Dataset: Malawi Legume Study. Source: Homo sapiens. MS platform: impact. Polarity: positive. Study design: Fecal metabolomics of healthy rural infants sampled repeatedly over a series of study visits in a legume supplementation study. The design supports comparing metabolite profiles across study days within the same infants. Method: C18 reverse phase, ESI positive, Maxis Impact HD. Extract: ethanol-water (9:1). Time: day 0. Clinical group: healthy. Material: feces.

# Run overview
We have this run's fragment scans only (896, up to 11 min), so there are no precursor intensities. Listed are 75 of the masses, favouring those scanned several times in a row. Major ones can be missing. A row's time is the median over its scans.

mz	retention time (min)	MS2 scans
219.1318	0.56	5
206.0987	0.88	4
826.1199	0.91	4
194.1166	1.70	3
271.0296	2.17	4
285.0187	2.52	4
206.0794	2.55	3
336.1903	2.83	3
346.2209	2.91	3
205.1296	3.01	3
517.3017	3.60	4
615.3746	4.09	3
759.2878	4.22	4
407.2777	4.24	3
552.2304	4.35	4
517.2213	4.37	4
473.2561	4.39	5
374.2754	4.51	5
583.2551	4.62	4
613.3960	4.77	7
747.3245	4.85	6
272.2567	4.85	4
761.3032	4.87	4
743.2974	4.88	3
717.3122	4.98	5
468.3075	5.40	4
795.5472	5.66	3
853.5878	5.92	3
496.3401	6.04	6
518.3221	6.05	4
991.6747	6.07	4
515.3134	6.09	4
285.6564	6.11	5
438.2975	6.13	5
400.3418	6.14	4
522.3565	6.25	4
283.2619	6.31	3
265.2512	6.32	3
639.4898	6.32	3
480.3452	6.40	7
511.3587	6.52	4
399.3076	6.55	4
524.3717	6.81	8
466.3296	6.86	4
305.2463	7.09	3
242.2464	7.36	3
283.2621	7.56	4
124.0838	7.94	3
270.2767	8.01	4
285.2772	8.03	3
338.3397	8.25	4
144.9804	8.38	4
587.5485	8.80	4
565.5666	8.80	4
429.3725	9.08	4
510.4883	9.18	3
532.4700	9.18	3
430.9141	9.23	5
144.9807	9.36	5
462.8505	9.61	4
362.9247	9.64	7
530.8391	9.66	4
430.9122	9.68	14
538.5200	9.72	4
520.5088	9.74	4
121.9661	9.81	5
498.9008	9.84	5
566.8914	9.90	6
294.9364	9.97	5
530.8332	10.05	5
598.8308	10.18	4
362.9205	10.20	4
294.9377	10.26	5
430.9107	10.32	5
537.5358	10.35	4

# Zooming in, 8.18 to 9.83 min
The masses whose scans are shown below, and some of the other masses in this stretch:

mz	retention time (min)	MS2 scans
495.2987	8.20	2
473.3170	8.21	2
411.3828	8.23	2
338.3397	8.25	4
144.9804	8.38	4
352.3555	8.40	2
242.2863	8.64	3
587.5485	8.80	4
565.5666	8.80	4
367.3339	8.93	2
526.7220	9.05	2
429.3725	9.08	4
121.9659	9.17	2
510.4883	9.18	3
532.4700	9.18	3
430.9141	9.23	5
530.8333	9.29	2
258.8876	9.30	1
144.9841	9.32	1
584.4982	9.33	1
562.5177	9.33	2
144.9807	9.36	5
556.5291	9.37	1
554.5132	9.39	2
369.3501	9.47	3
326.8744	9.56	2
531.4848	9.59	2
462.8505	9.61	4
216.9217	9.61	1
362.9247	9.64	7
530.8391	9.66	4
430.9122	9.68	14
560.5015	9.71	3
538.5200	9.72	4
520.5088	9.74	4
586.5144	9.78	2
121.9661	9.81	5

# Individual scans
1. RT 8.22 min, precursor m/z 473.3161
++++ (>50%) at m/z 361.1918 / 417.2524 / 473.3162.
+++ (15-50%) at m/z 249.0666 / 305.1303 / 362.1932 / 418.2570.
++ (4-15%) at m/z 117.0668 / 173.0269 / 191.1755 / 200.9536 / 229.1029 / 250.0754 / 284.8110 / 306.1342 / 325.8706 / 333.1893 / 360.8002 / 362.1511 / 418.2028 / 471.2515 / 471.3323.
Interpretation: Likely formula C29H45O3P ([M+H]+, ion C29H46O3P+). Confidence 0.90. Class: Benzene and substituted derivatives.
Ranked candidates for C29H45O3P [M+H]+:
  25% CC(C)(C)c1ccc(OP(C)(=O)Oc2ccc(C(C)(C)C)cc2C(C)(C)C)c(C(C)(C)C)c1
  14% bis(2,4-ditert-butylphenyl) methyl phosphite, COP(Oc1ccc(C(C)(C)C)cc1C(C)(C)C)Oc1ccc(C(C)(C)C)cc1C(C)(C)C
  11% Cc1cc(C(C)(C)C)c(OP(O)Oc2ccc(C(C)(C)C)cc2C(C)(C)C)c(C(C)(C)C)c1
  50% other
Annotated peaks:
  249.0666 C13H14O3P+
  305.1303 C17H22O3P+
  361.1918 C21H30O3P+
  417.2524 C25H38O3P+ (loss of C4H8)
  473.3162 precursor

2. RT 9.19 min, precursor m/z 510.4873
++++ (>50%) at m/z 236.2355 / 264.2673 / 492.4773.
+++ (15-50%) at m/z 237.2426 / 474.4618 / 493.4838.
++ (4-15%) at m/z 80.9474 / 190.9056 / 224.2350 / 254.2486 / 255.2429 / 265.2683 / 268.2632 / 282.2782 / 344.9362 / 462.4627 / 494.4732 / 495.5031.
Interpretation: ceramide; Cer 32:1;O2; C32H63NO3; [M+H]+.
Annotated peaks:
  224.2350 C15H30N+
  236.2355 C16H30N+
  254.2486 C16H32NO+
  264.2673 C18H34N+
  268.2632 C17H34NO+
  282.2782 C18H36NO+
  462.4627 C31H60NO+ (loss of CH4O2)
  474.4618 C32H60NO+ (loss of 2 H2O)
  492.4773 C32H62NO2+ (loss of H2O)

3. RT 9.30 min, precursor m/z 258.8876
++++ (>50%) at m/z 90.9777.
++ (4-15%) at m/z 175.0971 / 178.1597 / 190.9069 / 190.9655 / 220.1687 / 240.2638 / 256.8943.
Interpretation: Reads as salt cluster ion (CH5O4Cl2Na3K+). This scan alone may not settle the call. Confidence 0.91.

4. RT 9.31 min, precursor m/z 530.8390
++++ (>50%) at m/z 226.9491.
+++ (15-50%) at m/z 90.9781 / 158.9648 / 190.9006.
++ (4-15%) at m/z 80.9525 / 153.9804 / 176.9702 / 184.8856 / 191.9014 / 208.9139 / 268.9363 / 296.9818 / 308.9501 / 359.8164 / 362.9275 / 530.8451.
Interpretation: Likely inorganic or metal-containing ion. This scan alone may not settle the call. Confidence 0.66.

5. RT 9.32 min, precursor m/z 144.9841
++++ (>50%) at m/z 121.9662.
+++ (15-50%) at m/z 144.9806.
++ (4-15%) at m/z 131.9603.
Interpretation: Tentative composition C5H2N2NaS+. This scan alone may not settle the call. Much of the strong signal is not assigned to this ion.

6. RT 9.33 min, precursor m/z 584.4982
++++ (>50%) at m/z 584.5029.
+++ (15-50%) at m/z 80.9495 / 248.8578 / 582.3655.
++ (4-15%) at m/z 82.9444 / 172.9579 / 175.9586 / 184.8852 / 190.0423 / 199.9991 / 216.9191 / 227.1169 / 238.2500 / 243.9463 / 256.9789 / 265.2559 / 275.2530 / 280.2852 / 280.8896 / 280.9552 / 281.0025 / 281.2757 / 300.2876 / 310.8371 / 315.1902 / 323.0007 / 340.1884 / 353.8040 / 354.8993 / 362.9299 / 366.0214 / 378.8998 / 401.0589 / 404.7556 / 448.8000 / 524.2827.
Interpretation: Tentative composition C36H67NNaO3+. Another ion of the same compound would help confirm this. Much of the strong signal is not assigned to this ion.

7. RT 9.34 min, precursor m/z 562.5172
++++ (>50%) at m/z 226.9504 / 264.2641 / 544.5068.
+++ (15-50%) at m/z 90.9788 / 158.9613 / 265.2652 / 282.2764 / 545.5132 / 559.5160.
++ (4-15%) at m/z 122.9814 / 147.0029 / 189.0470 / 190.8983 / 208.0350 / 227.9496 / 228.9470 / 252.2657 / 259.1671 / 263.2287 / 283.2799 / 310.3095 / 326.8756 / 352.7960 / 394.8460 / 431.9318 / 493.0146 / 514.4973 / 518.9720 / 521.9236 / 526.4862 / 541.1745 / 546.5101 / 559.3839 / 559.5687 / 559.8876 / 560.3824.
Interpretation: The ion is C36H68NO3+. This scan alone may not settle the call. Much of the strong signal is not assigned to this ion.

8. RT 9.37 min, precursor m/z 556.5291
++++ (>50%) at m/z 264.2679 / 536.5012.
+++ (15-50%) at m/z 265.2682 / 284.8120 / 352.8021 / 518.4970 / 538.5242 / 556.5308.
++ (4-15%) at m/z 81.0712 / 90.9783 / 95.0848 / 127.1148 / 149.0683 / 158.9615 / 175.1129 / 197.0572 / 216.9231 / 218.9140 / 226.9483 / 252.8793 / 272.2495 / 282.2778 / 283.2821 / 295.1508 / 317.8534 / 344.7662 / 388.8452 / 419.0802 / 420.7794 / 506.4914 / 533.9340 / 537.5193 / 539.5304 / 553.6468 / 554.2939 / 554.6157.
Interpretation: Probably Cer 34:0;O3, C34H69NO4, as [M+H]+.

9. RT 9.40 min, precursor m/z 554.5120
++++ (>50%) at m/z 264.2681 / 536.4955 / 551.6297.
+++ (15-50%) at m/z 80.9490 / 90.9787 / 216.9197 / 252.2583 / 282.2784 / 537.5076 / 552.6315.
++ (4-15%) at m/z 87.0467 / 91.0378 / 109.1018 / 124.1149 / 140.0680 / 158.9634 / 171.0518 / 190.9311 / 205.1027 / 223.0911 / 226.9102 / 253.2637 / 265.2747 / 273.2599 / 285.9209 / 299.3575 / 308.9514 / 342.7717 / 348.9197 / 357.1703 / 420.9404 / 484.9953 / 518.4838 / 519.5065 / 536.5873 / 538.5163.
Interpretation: Tentative composition C34H68NO4+. Much of the strong signal is not assigned to this ion.

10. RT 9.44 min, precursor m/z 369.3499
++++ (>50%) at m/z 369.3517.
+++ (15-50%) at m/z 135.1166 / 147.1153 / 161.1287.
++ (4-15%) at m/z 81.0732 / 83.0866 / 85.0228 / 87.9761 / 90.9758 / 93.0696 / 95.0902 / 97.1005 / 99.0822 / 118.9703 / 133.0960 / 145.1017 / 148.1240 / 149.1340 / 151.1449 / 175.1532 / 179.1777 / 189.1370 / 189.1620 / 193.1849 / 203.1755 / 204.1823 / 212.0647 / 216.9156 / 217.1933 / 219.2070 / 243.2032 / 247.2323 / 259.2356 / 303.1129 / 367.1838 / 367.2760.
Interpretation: The ion is C27H45+. This scan alone may not settle the call.

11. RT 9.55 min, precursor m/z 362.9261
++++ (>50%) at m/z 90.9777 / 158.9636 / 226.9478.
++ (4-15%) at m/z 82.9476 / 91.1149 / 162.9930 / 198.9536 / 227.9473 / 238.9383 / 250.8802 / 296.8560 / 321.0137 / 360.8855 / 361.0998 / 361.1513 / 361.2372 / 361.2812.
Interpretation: Likely salt cluster ion. Confidence 0.80.

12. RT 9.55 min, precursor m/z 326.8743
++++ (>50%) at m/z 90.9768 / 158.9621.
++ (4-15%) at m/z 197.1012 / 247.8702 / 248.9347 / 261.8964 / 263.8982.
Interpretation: Likely inorganic or metal-containing ion. Confidence 0.80.

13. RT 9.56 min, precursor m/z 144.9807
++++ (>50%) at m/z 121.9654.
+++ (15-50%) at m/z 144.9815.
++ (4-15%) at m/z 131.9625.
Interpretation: Likely inorganic or metal-containing ion. Confidence 0.80.

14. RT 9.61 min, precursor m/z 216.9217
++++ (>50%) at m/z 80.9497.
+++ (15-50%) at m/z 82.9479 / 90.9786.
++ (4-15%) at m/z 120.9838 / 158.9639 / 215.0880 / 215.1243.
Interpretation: Reads as salt cluster ion (C2O2ClF3Na3+). Confidence 0.97.

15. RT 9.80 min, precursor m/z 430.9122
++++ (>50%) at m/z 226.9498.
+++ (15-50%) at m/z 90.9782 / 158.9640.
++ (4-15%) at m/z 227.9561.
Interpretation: Likely salt cluster ion. Confidence 0.80.

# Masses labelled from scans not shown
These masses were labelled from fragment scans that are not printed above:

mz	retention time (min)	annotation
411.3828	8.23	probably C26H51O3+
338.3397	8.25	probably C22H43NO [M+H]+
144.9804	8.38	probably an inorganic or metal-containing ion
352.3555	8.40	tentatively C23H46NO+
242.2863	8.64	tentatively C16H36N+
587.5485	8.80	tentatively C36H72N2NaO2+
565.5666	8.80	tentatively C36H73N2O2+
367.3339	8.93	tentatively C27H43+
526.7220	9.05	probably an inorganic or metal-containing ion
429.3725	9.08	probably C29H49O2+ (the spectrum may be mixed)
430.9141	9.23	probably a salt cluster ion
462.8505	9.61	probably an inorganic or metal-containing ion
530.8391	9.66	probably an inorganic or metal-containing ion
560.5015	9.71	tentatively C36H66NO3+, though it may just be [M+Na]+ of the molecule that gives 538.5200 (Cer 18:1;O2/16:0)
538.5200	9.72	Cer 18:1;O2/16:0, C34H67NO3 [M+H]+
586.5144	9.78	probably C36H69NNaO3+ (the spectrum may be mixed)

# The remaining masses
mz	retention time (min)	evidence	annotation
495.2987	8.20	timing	probably [M+Na]+ of the molecule that gives 473.3170 (C29H45O3P)
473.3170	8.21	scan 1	probably C29H45O3P [M+H]+
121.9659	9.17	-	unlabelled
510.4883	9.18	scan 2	Cer 32:1;O2, C32H63NO3 [M+H]+
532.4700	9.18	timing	probably [M+Na]+ of the molecule that gives 510.4883 (Cer 32:1;O2)
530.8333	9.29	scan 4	probably an inorganic or metal-containing ion
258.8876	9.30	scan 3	probably a salt cluster ion
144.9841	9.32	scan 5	tentatively C5H2N2NaS+ (the spectrum may be mixed)
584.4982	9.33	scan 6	tentatively C36H67NNaO3+ (the spectrum may be mixed)
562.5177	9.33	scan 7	probably C36H68NO3+ (the spectrum may be mixed)
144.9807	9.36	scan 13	probably an inorganic or metal-containing ion
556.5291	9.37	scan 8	likely Cer 34:0;O3, C34H69NO4 [M+H]+
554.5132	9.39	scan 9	tentatively C34H68NO4+ (the spectrum may be mixed)
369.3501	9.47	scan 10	probably C27H45+
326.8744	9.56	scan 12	probably an inorganic or metal-containing ion
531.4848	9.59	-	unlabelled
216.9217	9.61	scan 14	probably a salt cluster ion
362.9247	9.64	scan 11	probably a salt cluster ion
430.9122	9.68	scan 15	probably a salt cluster ion
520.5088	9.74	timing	probably [M+H-H2O]+ of the molecule that gives 538.5200 (Cer 18:1;O2/16:0)
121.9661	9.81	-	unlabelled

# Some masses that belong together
- At 8.21 min, 2 masses probably come from one molecule, C29H45O3P: 473.3170 [M+H]+ and 495.2987 [M+Na]+.
- At 9.18 min, 2 masses probably come from one molecule, Cer 32:1;O2 (C32H63NO3): 510.4883 [M+H]+ and 532.4700 [M+Na]+.
- At 9.72 min, 2 masses probably come from one molecule, Cer 18:1;O2/16:0 (C34H67NO3): 538.5200 [M+H]+ and 520.5088 [M+H-H2O]+.